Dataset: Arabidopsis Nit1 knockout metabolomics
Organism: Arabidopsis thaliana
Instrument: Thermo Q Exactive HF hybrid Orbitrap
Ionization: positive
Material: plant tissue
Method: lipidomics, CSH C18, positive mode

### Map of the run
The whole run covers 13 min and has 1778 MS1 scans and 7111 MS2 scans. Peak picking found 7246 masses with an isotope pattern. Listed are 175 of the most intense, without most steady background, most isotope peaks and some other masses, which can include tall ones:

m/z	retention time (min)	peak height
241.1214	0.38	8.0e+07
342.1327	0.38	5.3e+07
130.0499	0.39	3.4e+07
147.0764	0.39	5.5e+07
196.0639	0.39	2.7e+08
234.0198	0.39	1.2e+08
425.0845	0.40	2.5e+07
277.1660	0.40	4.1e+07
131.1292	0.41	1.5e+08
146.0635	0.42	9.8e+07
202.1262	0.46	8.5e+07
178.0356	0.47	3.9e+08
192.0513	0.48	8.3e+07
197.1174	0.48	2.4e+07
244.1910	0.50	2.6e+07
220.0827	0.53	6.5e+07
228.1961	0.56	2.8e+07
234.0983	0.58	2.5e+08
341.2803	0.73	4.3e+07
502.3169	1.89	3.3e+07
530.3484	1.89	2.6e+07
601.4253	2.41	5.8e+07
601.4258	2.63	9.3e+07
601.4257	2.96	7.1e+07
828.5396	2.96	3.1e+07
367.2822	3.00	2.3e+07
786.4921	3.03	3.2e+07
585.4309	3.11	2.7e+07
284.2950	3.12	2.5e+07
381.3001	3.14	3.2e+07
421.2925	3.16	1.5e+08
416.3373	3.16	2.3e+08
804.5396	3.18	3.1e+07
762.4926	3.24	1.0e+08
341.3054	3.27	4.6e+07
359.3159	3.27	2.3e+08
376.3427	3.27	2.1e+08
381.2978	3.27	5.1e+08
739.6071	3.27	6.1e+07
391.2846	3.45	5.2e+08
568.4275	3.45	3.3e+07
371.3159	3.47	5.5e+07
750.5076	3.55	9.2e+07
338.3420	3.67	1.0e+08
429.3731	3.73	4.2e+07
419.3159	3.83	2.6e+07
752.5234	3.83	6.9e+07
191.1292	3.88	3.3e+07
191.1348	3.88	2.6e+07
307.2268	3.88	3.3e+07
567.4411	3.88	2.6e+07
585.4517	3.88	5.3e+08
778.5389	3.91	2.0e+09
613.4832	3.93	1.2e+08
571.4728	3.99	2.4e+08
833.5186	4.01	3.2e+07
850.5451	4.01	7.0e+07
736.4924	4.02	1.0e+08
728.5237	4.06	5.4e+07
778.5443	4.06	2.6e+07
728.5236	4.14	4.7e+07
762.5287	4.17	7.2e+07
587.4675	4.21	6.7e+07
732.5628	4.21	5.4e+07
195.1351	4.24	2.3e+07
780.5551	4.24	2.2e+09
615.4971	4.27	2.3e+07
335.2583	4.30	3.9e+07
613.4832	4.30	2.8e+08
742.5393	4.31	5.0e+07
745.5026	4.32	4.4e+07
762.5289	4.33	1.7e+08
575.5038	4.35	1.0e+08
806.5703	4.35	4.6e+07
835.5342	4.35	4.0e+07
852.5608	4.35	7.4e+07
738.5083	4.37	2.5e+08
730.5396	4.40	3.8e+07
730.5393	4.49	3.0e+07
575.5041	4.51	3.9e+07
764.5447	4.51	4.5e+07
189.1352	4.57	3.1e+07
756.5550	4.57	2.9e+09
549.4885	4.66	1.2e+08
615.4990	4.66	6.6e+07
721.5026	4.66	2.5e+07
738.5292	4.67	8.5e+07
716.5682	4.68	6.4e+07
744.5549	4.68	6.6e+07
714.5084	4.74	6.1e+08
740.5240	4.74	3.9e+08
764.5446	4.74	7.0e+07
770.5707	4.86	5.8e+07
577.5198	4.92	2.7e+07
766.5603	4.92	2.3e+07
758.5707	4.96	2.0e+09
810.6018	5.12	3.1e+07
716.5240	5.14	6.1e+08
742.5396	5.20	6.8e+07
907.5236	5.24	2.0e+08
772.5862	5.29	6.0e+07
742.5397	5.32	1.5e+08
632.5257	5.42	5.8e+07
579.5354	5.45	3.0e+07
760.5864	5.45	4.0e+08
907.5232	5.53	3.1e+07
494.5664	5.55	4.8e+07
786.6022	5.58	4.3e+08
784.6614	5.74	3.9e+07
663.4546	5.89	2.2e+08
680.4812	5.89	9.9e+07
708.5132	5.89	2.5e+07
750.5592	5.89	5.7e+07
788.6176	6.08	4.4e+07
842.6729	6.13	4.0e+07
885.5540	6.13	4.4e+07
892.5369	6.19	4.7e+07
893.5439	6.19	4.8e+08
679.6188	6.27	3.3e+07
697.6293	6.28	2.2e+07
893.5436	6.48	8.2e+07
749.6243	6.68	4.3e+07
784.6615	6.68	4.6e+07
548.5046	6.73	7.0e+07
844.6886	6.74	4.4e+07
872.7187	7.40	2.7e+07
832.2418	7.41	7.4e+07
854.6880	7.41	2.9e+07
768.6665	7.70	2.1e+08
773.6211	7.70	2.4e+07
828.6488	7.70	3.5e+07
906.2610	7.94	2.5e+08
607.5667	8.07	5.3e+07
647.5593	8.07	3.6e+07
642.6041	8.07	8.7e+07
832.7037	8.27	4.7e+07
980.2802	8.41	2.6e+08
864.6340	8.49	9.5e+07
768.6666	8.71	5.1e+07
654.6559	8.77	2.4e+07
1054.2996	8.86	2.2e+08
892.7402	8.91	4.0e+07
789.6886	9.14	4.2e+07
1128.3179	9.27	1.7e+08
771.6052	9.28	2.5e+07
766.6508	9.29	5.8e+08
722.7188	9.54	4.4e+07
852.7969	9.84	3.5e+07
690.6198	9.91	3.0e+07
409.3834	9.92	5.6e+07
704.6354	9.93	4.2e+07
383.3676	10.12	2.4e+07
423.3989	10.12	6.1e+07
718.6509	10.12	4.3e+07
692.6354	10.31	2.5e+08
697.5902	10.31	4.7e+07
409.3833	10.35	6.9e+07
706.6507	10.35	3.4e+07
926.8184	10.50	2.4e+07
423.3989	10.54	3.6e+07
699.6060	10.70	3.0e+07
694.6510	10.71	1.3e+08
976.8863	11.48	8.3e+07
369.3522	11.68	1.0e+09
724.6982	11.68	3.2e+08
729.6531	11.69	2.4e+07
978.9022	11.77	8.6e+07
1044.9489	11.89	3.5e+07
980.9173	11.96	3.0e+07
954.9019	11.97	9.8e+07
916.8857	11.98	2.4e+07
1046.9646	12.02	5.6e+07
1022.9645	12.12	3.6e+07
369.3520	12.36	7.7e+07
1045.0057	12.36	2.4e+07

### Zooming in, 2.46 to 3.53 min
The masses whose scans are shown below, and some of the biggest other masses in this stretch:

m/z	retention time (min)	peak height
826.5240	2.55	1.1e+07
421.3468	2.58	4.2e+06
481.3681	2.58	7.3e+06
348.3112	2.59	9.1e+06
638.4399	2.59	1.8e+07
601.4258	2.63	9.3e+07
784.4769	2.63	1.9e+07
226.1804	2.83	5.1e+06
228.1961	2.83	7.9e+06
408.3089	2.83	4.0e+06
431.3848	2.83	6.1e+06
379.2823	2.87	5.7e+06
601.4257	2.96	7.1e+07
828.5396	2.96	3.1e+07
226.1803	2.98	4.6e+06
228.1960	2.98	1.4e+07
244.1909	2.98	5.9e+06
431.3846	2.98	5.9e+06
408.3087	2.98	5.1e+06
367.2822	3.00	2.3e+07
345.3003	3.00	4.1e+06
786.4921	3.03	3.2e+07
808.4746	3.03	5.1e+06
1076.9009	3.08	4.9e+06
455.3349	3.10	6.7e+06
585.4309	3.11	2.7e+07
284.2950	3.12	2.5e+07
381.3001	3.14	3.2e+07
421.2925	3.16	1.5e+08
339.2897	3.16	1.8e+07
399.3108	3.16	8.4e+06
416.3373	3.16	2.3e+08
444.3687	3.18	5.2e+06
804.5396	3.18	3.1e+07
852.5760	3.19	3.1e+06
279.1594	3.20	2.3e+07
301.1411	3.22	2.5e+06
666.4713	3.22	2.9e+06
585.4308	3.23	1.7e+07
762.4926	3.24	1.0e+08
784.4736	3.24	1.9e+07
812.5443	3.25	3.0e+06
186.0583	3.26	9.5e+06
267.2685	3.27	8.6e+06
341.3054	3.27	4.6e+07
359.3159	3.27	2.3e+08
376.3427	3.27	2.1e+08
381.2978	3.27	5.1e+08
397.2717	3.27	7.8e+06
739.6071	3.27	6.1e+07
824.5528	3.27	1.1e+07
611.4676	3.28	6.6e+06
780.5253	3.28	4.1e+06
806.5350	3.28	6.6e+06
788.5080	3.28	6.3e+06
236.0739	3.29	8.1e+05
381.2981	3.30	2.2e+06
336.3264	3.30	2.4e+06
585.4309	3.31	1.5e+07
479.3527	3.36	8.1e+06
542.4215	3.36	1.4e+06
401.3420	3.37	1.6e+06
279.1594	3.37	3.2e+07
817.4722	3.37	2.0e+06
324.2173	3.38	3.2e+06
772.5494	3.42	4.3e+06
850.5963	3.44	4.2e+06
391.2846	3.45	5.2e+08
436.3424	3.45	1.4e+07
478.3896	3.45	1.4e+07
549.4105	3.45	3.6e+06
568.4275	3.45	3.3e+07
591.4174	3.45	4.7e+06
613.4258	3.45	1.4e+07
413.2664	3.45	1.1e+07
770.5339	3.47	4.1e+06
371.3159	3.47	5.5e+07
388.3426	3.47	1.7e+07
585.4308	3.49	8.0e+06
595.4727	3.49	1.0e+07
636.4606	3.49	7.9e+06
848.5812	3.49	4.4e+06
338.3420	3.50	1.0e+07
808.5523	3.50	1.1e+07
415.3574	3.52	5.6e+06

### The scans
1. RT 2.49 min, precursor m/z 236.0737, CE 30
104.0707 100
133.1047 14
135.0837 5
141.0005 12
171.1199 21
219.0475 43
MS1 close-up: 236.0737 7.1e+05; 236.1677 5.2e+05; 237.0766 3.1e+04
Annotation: Tentative composition C12H14NO2S+. The call may need more than this one scan.
Fragment ions: 141.0005 C6H5O2S+ (C6H9N lost); 219.0475 C12H11O2S+ (NH3 lost)

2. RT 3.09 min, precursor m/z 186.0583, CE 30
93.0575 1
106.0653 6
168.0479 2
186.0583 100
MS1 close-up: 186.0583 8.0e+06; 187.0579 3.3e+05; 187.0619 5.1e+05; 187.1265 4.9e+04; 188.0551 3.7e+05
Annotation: Tentative composition C8H12NO2S+. The call may need more than this one scan.
Fragment ions: 93.0575 C6H7N+•; 106.0653 C7H8N+ (CH4O2S lost); 168.0479 C8H10NOS+ (H2O lost); 186.0583 C8H12NO2S+ (precursor)

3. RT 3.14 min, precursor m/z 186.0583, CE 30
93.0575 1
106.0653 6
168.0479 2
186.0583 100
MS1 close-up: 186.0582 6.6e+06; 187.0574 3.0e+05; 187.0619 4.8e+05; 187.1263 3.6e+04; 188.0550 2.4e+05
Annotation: Tentative composition C8H12NO2S+. The call may need more than this one scan.
Fragment ions: 93.0575 C6H7N+•; 106.0653 C7H8N+ (CH4O2S lost); 168.0479 C8H10NOS+ (H2O lost); 186.0583 C8H12NO2S+ (precursor)

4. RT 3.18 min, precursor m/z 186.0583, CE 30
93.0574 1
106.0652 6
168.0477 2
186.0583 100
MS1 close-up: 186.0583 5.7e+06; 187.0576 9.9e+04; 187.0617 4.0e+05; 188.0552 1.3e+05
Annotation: Tentative composition C8H12NO2S+. The call may need more than this one scan.
Fragment ions: 93.0574 C6H7N+•; 106.0652 C7H8N+ (CH4O2S lost); 168.0477 C8H10NOS+ (H2O lost); 186.0583 C8H12NO2S+ (precursor)

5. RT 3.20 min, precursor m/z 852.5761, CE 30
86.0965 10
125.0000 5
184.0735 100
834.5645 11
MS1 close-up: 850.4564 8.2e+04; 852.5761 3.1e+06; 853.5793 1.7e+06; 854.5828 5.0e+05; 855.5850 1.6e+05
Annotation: Ion formula C47H83NO10P+; adduct and structure open. Class: Glycerophospholipids.
Fragment ions: 86.0965 C5H12N+; 125.0000 C2H6O4P+; 184.0735 C5H15NO4P+; 834.5645 C47H81NO9P+ (H2O lost)

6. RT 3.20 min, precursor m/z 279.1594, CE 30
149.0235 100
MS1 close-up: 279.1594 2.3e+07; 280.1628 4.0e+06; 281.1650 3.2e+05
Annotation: Tentatively Dibutyl phthalate, CCCCOC(=O)c1ccccc1C(=O)OCCCC or a related isomer (C16H22O4, [M+H]+). Class: Benzene and substituted derivatives.
Structure candidates for C16H22O4 [M+H]+, most likely first: Dibutyl phthalate, CCCCOC(=O)c1ccccc1C(=O)OCCCC, p=0.48; Diisobutyl phthalate, CC(C)COC(=O)c1ccccc1C(=O)OCC(C)C, p=0.07; Octyl hydrogen phthalate, CCCCCCCCOC(=O)c1ccccc1C(=O)O, p=0.06; other, p=0.39
Fragment ions: 149.0235 C8H5O3+

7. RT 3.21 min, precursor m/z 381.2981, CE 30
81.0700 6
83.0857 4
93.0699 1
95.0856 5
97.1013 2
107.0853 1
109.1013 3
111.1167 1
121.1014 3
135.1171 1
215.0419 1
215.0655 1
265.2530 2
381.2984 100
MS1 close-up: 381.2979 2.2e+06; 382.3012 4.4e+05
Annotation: Likely the lipid MG 18:0 (C21H42O4, [M+Na]+). This ion alone may not settle the call.
Fragment ions: 81.0700 C6H9+; 83.0857 C6H11+; 93.0699 C7H9+; 95.0856 C7H11+; 97.1013 C7H13+; 107.0853 C8H11+; 109.1013 C8H13+; 111.1167 C8H15+; 135.1171 C10H15+; 265.2530 C18H33O+; 381.2984 C21H42NaO4+ (precursor)

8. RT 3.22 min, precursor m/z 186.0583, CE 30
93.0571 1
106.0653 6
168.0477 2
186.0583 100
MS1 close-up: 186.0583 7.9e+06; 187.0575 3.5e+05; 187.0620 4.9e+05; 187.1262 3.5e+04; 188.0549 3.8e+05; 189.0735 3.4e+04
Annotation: Tentative composition C8H12NO2S+. The call may need more than this one scan.
Fragment ions: 93.0571 C6H7N+•; 106.0653 C7H8N+ (CH4O2S lost); 168.0477 C8H10NOS+ (H2O lost); 186.0583 C8H12NO2S+ (precursor)

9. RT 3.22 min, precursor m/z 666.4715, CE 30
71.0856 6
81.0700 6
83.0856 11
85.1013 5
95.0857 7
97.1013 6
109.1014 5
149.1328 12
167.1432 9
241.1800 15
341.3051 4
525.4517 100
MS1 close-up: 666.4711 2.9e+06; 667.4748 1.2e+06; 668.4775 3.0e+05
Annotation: Ion formula C34H69NO9P+; adduct and structure open. Class: Glycerophospholipids.
Fragment ions: 71.0856 C5H11+; 81.0700 C6H9+; 83.0856 C6H11+; 85.1013 C6H13+; 95.0857 C7H11+; 97.1013 C7H13+; 109.1014 C8H13+; 149.1328 C11H17+; 167.1432 C11H19O+; 241.1800 C14H25O3+; 341.3051 C21H41O3+; 525.4517 C32H61O5+

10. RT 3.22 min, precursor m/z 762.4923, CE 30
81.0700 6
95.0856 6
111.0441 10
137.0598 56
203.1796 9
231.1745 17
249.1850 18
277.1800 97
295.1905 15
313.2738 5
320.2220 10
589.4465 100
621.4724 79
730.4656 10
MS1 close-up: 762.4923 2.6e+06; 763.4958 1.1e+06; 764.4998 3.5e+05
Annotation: Tentatively CCCCCCCCCCCCCC(=O)OCC(COP(=O)(O)OCCN)OC(=O)CCCC=CCC1C(O)CC(O)C1C=CC(O)CCCCC or a related isomer (C39H72NO11P, [M+H]+). Class: Glycerophospholipids. This ion alone may not settle the call.
Fragment ions: 81.0700 C6H9+; 95.0856 C7H11+; 111.0441 C6H7O2+; 137.0598 C8H9O2+; 203.1796 C15H23+; 231.1745 C16H23O+; 249.1850 C16H25O2+; 277.1800 C17H25O3+; 295.1905 C17H27O4+; 313.2738 C19H37O3+; 320.2220 C19H30NO3+; 589.4465 C36H61O6+; 621.4724 C37H65O7+; 730.4656 C38H69NO10P+ (CH4O lost)

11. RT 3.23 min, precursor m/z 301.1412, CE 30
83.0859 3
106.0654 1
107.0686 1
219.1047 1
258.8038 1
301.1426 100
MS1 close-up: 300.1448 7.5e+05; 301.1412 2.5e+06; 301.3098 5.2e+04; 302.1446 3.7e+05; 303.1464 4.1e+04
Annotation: Tentatively Dibutyl phthalate, CCCCOC(=O)c1ccccc1C(=O)OCCCC or a related isomer (C16H22O4, [M+Na]+). Class: Benzene and substituted derivatives. This ion alone may not settle the call.
Fragment ions: 83.0859 C6H11+; 301.1426 C16H22NaO4+ (precursor)

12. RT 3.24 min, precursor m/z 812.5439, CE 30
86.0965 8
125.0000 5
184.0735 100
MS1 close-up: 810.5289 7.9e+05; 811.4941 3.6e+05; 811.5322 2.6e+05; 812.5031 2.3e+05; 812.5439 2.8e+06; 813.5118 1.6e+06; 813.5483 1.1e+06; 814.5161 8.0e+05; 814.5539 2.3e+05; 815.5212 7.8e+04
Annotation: Ion formula C44H79NO10P+; adduct and structure open. Class: Glycerophospholipids.
Fragment ions: 86.0965 C5H12N+; 125.0000 C2H6O4P+; 184.0735 C5H15NO4P+

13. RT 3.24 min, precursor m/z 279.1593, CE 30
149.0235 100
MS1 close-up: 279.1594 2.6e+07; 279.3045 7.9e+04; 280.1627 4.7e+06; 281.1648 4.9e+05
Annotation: Tentatively Dibutyl phthalate, CCCCOC(=O)c1ccccc1C(=O)OCCCC or a related isomer (C16H22O4, [M+H]+). Class: Benzene and substituted derivatives.
Structure candidates for C16H22O4 [M+H]+, most likely first: Dibutyl phthalate, CCCCOC(=O)c1ccccc1C(=O)OCCCC, p=0.48; Diisobutyl phthalate, CC(C)COC(=O)c1ccccc1C(=O)OCC(C)C, p=0.07; Octyl hydrogen phthalate, CCCCCCCCOC(=O)c1ccccc1C(=O)O, p=0.06; Butyl isobutyl phthalate, CCCCOC(=O)c1ccccc1C(=O)OCC(C)C, p=0.03; other, p=0.36
Fragment ions: 149.0235 C8H5O3+

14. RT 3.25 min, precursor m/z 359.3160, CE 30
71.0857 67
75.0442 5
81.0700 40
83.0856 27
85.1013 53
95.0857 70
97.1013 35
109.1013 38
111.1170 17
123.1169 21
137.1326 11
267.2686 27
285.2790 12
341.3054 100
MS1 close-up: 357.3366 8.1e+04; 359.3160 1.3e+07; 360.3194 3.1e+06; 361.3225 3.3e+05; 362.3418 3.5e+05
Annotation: C21H42O4, [M+H]+: MG 18:0 or an isomer (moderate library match). Class: monoacylglycerol.
Fragment ions: 71.0857 C5H11+; 75.0442 C3H7O2+; 81.0700 C6H9+; 83.0856 C6H11+; 85.1013 C6H13+; 95.0857 C7H11+; 97.1013 C7H13+; 109.1013 C8H13+; 111.1170 C8H15+; 123.1169 C9H15+; 137.1326 C10H17+; 267.2686 C18H35O+ (C3H8O3 lost); 285.2790 C18H37O2+ (C3H6O2 lost); 341.3054 C21H41O3+ (H2O lost)

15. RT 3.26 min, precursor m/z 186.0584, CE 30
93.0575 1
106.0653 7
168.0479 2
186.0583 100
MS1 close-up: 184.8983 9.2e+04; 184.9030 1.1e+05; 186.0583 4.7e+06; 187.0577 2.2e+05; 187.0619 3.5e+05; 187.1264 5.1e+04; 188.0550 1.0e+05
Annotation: Tentative composition C8H12NO2S+. The call may need more than this one scan.
Fragment ions: 93.0575 C6H7N+•; 106.0653 C7H8N+ (CH4O2S lost); 168.0479 C8H10NOS+ (H2O lost); 186.0583 C8H12NO2S+ (precursor)

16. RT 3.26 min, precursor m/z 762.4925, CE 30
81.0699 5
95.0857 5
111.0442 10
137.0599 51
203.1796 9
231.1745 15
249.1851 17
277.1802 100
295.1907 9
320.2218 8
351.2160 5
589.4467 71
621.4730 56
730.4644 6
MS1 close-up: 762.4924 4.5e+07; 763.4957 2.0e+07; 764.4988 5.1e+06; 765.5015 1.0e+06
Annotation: Ion formula C39H73NO11P+; adduct and structure open. Class: Glycerophospholipids. This ion alone may not settle the call.
Fragment ions: 81.0699 C6H9+; 95.0857 C7H11+; 111.0442 C6H7O2+; 137.0599 C8H9O2+; 203.1796 C15H23+; 231.1745 C16H23O+; 249.1851 C16H25O2+; 277.1802 C17H25O3+; 295.1907 C17H27O4+; 320.2218 C19H30NO3+; 351.2160 C20H31O5+; 589.4467 C36H61O6+; 621.4730 C37H65O7+; 730.4644 C38H69NO10P+ (CH4O lost)

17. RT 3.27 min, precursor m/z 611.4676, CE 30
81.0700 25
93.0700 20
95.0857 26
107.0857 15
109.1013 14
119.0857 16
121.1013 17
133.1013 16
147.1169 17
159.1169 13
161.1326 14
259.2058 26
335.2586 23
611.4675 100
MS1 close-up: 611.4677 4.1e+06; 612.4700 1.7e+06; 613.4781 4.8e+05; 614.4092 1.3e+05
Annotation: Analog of DG 36:6; mass difference -2.0157, -H2. So [M+H]+ of C39H62O5. Probably two fewer hydrogens (one more ring or double bond); the site is not known. Treat the relationship as a lead only.
Fragment ions: 81.0700 C6H9+; 93.0700 C7H9+; 95.0857 C7H11+; 107.0857 C8H11+; 109.1013 C8H13+; 119.0857 C9H11+; 133.1013 C10H13+; 147.1169 C11H15+; 159.1169 C12H15+; 161.1326 C12H17+; 259.2058 C18H27O+; 335.2586 C21H35O3+; 611.4675 C39H63O5+ (precursor)

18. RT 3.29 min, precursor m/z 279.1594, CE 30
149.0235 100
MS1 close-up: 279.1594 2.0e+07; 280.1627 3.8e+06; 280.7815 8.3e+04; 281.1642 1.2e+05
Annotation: Tentatively Dibutyl phthalate, CCCCOC(=O)c1ccccc1C(=O)OCCCC or a related isomer (C16H22O4, [M+H]+). Class: Benzene and substituted derivatives.
Structure candidates for C16H22O4 [M+H]+, most likely first: Dibutyl phthalate, CCCCOC(=O)c1ccccc1C(=O)OCCCC, p=0.48; Diisobutyl phthalate, CC(C)COC(=O)c1ccccc1C(=O)OCC(C)C, p=0.07; Octyl hydrogen phthalate, CCCCCCCCOC(=O)c1ccccc1C(=O)O, p=0.06; Butyl isobutyl phthalate, CCCCOC(=O)c1ccccc1C(=O)OCC(C)C, p=0.03; other, p=0.36
Fragment ions: 149.0235 C8H5O3+

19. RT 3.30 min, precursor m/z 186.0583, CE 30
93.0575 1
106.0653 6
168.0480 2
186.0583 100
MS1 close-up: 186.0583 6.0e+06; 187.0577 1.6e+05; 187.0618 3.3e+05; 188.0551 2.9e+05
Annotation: Tentative composition C8H12NO2S+. The call may need more than this one scan.
Fragment ions: 93.0575 C6H7N+•; 106.0653 C7H8N+ (CH4O2S lost); 168.0480 C8H10NOS+ (H2O lost); 186.0583 C8H12NO2S+ (precursor)

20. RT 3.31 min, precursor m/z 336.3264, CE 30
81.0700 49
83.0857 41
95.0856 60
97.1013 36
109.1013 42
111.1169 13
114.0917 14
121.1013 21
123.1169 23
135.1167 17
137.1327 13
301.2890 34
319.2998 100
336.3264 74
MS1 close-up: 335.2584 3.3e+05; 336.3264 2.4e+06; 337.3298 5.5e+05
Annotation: Ion C22H42NO+, likely [M+H]+ of C22H41NO; structure open.
Fragment ions: 81.0700 C6H9+; 83.0857 C6H11+; 95.0856 C7H11+; 97.1013 C7H13+; 109.1013 C8H13+; 111.1169 C8H15+; 114.0917 C6H12NO+; 123.1169 C9H15+; 135.1167 C10H15+; 137.1327 C10H17+; 301.2890 C22H37+ (H2O + NH3 lost); 319.2998 C22H39O+ (NH3 lost); 336.3264 C22H42NO+ (precursor)

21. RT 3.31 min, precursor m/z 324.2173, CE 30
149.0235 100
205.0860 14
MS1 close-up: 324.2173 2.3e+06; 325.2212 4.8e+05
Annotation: Tentatively Dipentyl phthalate, CCCCCOC(=O)c1ccccc1C(=O)OCCCCC or a related isomer (C18H26O4, [M+NH4]+). Class: Benzene and substituted derivatives.
Structure candidates for C18H26O4 [M+NH4]+, most likely first: Dipentyl phthalate, CCCCCOC(=O)c1ccccc1C(=O)OCCCCC, p=0.10; other, p=0.90
Fragment ions: 149.0235 C8H5O3+

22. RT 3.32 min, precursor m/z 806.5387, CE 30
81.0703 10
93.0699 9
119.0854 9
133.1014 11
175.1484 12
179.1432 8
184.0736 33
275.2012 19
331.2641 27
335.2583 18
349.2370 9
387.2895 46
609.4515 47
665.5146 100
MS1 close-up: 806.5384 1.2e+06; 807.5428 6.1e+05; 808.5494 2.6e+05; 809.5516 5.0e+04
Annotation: Fragments with one fitting formula: 133.1014 C10H13+, 119.0854 C9H11+, 93.0699 C7H9+, 81.0703 C6H9+.

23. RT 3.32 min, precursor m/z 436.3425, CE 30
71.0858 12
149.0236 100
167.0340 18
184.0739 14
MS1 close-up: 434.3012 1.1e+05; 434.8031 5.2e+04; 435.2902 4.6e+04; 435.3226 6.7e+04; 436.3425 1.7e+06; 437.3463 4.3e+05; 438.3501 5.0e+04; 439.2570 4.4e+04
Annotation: Ion C26H46NO4+, likely [M+NH4]+ of C26H42O4; structure open. Class: Benzene and substituted derivatives.
Structure candidates for C26H42O4 [M+NH4]+, most likely first: Dinonyl phthalate, CCCCCCCCCOC(=O)c1ccccc1C(=O)OCCCCCCCCC, p=0.11; Octyl decyl phthalate, CCCCCCCCCCOC(=O)c1ccccc1C(=O)OCCCCCCCC, p=0.05; 1-O-heptyl 2-O-undecyl benzene-1,2-dicarboxylate, CCCCCCCCCCCOC(=O)c1ccccc1C(=O)OCCCCCCC, p=0.04; bis(2-ethylheptyl) benzene-1,2-dicarboxylate, CCCCCC(CC)COC(=O)c1ccccc1C(=O)OCC(CC)CCCCC, p=0.03; other, p=0.77
Fragment ions: 71.0858 C5H11+; 149.0236 C8H5O3+; 167.0340 C8H7O4+

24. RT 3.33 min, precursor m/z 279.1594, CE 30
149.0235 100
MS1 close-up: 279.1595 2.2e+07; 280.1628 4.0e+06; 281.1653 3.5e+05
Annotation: Tentatively Dibutyl phthalate, CCCCOC(=O)c1ccccc1C(=O)OCCCC or a related isomer (C16H22O4, [M+H]+). Class: Benzene and substituted derivatives.
Structure candidates for C16H22O4 [M+H]+, most likely first: Dibutyl phthalate, CCCCOC(=O)c1ccccc1C(=O)OCCCC, p=0.47; Diisobutyl phthalate, CC(C)COC(=O)c1ccccc1C(=O)OCC(C)C, p=0.10; Octyl hydrogen phthalate, CCCCCCCCOC(=O)c1ccccc1C(=O)O, p=0.07; other, p=0.36
Fragment ions: 149.0235 C8H5O3+

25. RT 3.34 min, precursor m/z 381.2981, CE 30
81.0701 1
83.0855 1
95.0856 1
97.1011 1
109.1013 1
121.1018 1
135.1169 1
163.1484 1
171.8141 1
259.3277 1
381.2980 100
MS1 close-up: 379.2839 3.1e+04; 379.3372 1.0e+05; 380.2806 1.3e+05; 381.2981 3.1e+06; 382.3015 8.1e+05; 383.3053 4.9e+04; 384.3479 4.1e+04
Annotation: Elutes with scan 14, and together they fit one molecule, C21H42O4, as [M+H]+ there and [M+Na]+ here. Tentatively the lipid MG 18:0 (C21H42O4, [M+Na]+).
Fragment ions: 81.0701 C6H9+; 83.0855 C6H11+; 95.0856 C7H11+; 97.1011 C7H13+; 109.1013 C8H13+; 135.1169 C10H15+; 163.1484 C12H19+; 381.2980 C21H42NaO4+ (precursor)

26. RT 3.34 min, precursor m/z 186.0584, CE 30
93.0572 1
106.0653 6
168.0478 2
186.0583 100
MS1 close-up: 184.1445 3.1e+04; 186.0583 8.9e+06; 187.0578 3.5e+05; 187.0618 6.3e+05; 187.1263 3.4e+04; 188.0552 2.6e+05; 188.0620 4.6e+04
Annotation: Tentative composition C8H12NO2S+. The call may need more than this one scan.
Fragment ions: 93.0572 C6H7N+•; 106.0653 C7H8N+ (CH4O2S lost); 168.0478 C8H10NOS+ (H2O lost); 186.0583 C8H12NO2S+ (precursor)

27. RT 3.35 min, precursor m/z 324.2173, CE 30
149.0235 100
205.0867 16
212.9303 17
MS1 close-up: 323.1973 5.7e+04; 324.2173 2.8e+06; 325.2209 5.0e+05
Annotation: Ion C18H30NO4+, likely [M+NH4]+ of C18H26O4; structure open. Class: Benzene and substituted derivatives. A better scan would help confirm this.
Fragment ions: 149.0235 C8H5O3+

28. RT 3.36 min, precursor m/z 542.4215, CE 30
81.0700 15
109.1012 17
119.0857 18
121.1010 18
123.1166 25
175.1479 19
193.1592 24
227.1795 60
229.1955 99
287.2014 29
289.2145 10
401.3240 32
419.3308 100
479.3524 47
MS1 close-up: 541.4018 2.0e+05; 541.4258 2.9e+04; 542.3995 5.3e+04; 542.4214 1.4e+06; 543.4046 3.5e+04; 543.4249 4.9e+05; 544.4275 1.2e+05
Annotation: Formula candidates: C34H56NO4+, score 0.84. Under C34H56NO4+: assigned product ions: 479.3524 C32H47O3+, 287.2014 C19H27O2+, 229.1955 C17H25+, 227.1795 C17H23+, 193.1592 C13H21O+, 175.1479 C13H19+, 123.1166 C9H15+, 119.0857 C9H11+, 109.1012 C8H13+, 81.0700 C6H9+.

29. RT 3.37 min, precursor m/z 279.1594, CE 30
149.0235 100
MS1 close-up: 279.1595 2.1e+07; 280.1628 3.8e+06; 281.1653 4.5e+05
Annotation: Tentatively Dibutyl phthalate, CCCCOC(=O)c1ccccc1C(=O)OCCCC or a related isomer (C16H22O4, [M+H]+). Class: Benzene and substituted derivatives.
Structure candidates for C16H22O4 [M+H]+, most likely first: Dibutyl phthalate, CCCCOC(=O)c1ccccc1C(=O)OCCCC, p=0.48; Diisobutyl phthalate, CC(C)COC(=O)c1ccccc1C(=O)OCC(C)C, p=0.08; Octyl hydrogen phthalate, CCCCCCCCOC(=O)c1ccccc1C(=O)O, p=0.05; other, p=0.39
Fragment ions: 149.0235 C8H5O3+

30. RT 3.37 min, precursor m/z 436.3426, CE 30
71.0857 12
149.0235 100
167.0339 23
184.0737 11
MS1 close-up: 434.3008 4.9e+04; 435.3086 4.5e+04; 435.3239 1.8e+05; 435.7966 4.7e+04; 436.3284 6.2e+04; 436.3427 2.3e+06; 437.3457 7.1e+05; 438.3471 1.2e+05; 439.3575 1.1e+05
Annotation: Ion C26H46NO4+, likely [M+NH4]+ of C26H42O4; structure open. Class: Benzene and substituted derivatives.
Structure candidates for C26H42O4 [M+NH4]+, most likely first: Dinonyl phthalate, CCCCCCCCCOC(=O)c1ccccc1C(=O)OCCCCCCCCC, p=0.11; Octyl decyl phthalate, CCCCCCCCCCOC(=O)c1ccccc1C(=O)OCCCCCCCC, p=0.05; 1-O-heptyl 2-O-undecyl benzene-1,2-dicarboxylate, CCCCCCCCCCCOC(=O)c1ccccc1C(=O)OCCCCCCC, p=0.04; bis(2-ethylheptyl) benzene-1,2-dicarboxylate, CCCCCC(CC)COC(=O)c1ccccc1C(=O)OCC(CC)CCCCC, p=0.03; other, p=0.77
Fragment ions: 71.0857 C5H11+; 149.0235 C8H5O3+; 167.0339 C8H7O4+

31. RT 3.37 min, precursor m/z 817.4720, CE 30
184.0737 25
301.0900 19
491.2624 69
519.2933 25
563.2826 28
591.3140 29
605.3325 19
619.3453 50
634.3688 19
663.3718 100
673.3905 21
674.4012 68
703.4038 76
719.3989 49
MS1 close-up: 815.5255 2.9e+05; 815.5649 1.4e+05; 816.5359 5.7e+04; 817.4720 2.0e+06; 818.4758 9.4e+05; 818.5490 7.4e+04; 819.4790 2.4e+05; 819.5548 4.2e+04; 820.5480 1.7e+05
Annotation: No confident match or formula.

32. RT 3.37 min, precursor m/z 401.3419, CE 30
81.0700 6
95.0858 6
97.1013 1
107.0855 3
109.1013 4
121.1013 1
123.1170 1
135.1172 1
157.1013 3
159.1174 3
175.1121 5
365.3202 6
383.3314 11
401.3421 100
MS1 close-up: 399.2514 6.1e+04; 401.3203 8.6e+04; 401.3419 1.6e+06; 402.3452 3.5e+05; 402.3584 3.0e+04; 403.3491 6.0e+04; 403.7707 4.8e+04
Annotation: Likely 7-Oxocholesterol, CC(C)CCCC(C)C1CCC2C3C(=O)C=C4CC(O)CCC4(C)C3CCC12C or a close isomer (C27H44O2, [M+H]+). Class: Steroids and steroid derivatives.
Structure candidates for C27H44O2 [M+H]+, most likely first: 7-Oxocholesterol, CC(C)CCCC(C)C1CCC2C3C(=O)C=C4CC(O)CCC4(C)C3CCC12C, p=0.35; CC(C)CCCC(C)C1CCC2C3C(=O)C4OC45CCCCC5(C)C3CCC12C, p=0.06; CC(C)CCCC(C)C1CCC2C3C(C=O)=C4CC(O)CCC4(C)C3CCC12C, p=0.04; CC(C)CCCC(C)C1CCC2C3C(=O)C=C4CCCC(O)C4(C)C3CCC12C, p=0.04; CC(C)CCCC(C)C1CCC2C3=C(CCC21C)C1(C)CCC(O)CC1C(=O)C3 (in silico), p=0.03; other, p=0.48
Fragment ions: 81.0700 C6H9+; 95.0858 C7H11+; 97.1013 C7H13+; 107.0855 C8H11+; 109.1013 C8H13+; 123.1170 C9H15+; 135.1172 C10H15+; 157.1013 C12H13+; 159.1174 C12H15+; 175.1121 C12H15O+; 365.3202 C27H41+ (2 H2O lost); 383.3314 C27H43O+ (H2O lost); 401.3421 C27H45O2+ (precursor)

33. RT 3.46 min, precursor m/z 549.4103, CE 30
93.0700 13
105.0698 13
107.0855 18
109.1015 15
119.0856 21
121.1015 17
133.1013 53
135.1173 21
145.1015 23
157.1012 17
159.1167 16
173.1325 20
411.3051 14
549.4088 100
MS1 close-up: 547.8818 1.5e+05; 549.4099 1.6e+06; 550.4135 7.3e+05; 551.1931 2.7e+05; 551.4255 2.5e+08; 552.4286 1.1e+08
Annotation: Tentative composition C40H53O+.
Fragment ions: 93.0700 C7H9+; 105.0698 C8H9+; 107.0855 C8H11+; 109.1015 C8H13+; 119.0856 C9H11+; 133.1013 C10H13+; 135.1173 C10H15+; 145.1015 C11H13+; 157.1012 C12H13+; 159.1167 C12H15+; 173.1325 C13H17+; 411.3051 C31H39+; 549.4088 C40H53O+ (precursor)

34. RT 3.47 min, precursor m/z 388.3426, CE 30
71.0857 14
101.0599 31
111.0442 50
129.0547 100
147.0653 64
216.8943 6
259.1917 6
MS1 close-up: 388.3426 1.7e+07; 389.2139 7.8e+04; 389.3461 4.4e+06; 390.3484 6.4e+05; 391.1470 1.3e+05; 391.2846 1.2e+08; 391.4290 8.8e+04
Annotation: Ion formula C22H46NO4+; adduct and structure open. Class: Fatty Acyls.
Fragment ions: 71.0857 C5H11+; 101.0599 C5H9O2+; 111.0442 C6H7O2+; 129.0547 C6H9O3+; 147.0653 C6H11O4+

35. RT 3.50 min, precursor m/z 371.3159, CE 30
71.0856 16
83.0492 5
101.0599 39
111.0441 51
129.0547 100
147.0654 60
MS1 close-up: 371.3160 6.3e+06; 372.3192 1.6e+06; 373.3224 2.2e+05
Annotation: Di(2-ethylhexyl) adipate, C22H42O4, [M+H]+, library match (level 2). SMILES CCCCC(CC)COC(=O)CCCCC(=O)OCC(CC)CCCC. Class: Lipids and lipid-like molecules > Fatty Acyls.
Fragment ions: 71.0856 C5H11+; 83.0492 C5H7O+; 101.0599 C5H9O2+; 111.0441 C6H7O2+; 129.0547 C6H9O3+; 147.0654 C6H11O4+

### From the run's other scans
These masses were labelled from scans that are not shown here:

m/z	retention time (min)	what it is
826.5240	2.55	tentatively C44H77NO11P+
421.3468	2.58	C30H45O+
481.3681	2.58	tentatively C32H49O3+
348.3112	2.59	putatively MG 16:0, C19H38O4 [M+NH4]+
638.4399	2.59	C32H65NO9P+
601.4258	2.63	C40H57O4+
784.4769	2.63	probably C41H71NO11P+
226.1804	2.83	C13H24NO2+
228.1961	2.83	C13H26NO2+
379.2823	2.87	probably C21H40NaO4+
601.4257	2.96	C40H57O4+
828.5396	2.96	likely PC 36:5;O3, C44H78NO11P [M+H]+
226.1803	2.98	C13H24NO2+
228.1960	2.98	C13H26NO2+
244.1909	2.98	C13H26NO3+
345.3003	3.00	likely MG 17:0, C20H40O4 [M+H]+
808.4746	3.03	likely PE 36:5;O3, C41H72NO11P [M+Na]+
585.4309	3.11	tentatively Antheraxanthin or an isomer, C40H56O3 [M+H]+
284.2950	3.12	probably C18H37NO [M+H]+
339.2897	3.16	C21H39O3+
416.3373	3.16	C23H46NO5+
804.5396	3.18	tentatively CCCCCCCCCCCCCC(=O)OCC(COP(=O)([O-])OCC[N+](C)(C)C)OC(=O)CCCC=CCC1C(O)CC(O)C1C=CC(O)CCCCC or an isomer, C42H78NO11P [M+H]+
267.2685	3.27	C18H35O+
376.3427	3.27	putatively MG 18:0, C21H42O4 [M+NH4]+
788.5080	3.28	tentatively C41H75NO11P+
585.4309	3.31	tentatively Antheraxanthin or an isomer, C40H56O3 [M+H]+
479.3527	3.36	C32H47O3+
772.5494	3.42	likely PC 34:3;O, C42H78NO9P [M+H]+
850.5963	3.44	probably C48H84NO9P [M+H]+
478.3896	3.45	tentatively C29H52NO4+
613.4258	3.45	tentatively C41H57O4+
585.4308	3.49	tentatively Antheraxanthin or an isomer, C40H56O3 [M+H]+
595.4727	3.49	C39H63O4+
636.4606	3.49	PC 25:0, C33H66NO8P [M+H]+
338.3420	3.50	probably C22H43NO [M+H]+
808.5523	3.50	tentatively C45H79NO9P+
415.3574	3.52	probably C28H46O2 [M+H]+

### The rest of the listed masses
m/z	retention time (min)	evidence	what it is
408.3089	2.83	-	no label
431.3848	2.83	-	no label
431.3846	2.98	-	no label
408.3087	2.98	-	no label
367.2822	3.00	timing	probably [M+Na]+ of the molecule that gives 345.3003 (likely MG 17:0)
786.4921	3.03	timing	probably [M+H]+ of the molecule that gives 808.4746 (likely PE 36:5;O3)
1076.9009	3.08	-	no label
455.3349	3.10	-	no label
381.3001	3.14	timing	probably [M+H-H2O]+ of the molecule that gives 416.3373 (C23H42O5)
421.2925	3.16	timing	probably [M+Na]+ of the molecule that gives 416.3373 (C23H42O5)
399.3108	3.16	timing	probably [M+H]+ of the molecule that gives 416.3373 (C23H42O5)
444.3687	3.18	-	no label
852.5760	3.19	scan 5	C47H83NO10P+
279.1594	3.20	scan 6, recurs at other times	tentatively Dibutyl phthalate or an isomer, C16H22O4 [M+H]+, usually a lab contaminant (perhaps background, or a peak's tail)
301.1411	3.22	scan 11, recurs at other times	tentatively Dibutyl phthalate or an isomer, C16H22O4 [M+Na]+, usually a lab contaminant (perhaps background, or a peak's tail)
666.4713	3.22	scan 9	C34H69NO9P+
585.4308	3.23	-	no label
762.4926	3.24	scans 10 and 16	tentatively CCCCCCCCCCCCCC(=O)OCC(COP(=O)(O)OCCN)OC(=O)CCCC=CCC1C(O)CC(O)C1C=CC(O)CCCCC or an isomer, C39H72NO11P [M+H]+
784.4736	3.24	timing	probably [M+Na]+ of the molecule that gives 762.4926 (C39H72NO11P)
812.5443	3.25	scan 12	C44H79NO10P+
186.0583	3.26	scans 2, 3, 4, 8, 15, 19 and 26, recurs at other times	tentatively C8H12NO2S+ (perhaps background, or a peak's tail)
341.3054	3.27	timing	probably [M+H-H2O]+ of the molecule that gives 376.3427 (putatively MG 18:0)
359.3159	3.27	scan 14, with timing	probably [M+H]+ of the molecule that gives 376.3427 (putatively MG 18:0)
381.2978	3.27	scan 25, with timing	probably [M+Na]+ of the molecule that gives 376.3427 (putatively MG 18:0)
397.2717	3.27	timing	probably [M+K]+ of the molecule that gives 376.3427 (putatively MG 18:0)
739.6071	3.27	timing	probably [2M+Na]+ of the molecule that gives 376.3427 (putatively MG 18:0)
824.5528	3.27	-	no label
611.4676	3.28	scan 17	probably C39H62O5 [M+H]+
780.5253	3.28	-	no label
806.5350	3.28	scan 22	no label
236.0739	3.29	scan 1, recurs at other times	tentatively C12H14NO2S+ (perhaps background, or a peak's tail)
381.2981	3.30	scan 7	likely MG 18:0, C21H42O4 [M+Na]+
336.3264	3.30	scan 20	probably C22H41NO [M+H]+
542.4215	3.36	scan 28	no label
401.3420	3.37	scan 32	likely 7-Oxocholesterol or an isomer, C27H44O2 [M+H]+
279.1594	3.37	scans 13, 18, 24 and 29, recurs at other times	tentatively Dibutyl phthalate or an isomer, C16H22O4 [M+H]+, usually a lab contaminant (perhaps background, or a peak's tail)
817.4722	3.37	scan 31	no label
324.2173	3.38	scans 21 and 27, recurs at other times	tentatively Dipentyl phthalate or an isomer, C18H26O4 [M+NH4]+, usually a lab contaminant (perhaps background, or a peak's tail)
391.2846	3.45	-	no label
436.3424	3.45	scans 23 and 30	probably C26H42O4 [M+NH4]+
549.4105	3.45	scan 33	tentatively C40H53O+
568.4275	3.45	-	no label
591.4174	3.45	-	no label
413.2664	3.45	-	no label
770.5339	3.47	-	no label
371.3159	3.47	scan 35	putatively Di(2-ethylhexyl) adipate, C22H42O4 [M+H]+, usually a lab contaminant
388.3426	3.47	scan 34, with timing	probably [M+NH4]+ of the molecule that gives 371.3159 (putatively Di(2-ethylhexyl) adipate), usually a lab contaminant
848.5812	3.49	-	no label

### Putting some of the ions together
- At 3.00 min, 2 masses probably come from one molecule, likely MG 17:0 (C20H40O4): 345.3003 [M+H]+ and 367.2822 [M+Na]+.
- At 3.03 min, 2 masses probably come from one molecule, likely PE 36:5;O3 (C41H72NO11P): 808.4746 [M+Na]+ and 786.4921 [M+H]+.
- At 3.16 min, 4 masses probably come from one molecule, C23H42O5: 416.3373 [M+NH4]+, 399.3108 [M+H]+, 421.2925 [M+Na]+ and 381.3001 [M+H-H2O]+.
- At 3.24 min, 2 masses probably come from one molecule, tentatively CCCCCCCCCCCCCC(=O)OCC(COP(=O)(O)OCCN)OC(=O)CCCC=CCC1C(O)CC(O)C1C=CC(O)CCCCC or an isomer (C39H72NO11P): 762.4926 [M+H]+ and 784.4736 [M+Na]+.
- At 3.27 min, 6 masses probably come from one molecule, putatively MG 18:0 (C21H42O4): 376.3427 [M+NH4]+, 359.3159 [M+H]+, 381.2978 [M+Na]+, 397.2717 [M+K]+, 341.3054 [M+H-H2O]+ and 739.6071 [2M+Na]+.
- At 3.47 min, 2 masses probably come from one molecule, putatively Di(2-ethylhexyl) adipate (C22H42O4), usually a lab contaminant: 371.3159 [M+H]+ and 388.3426 [M+NH4]+.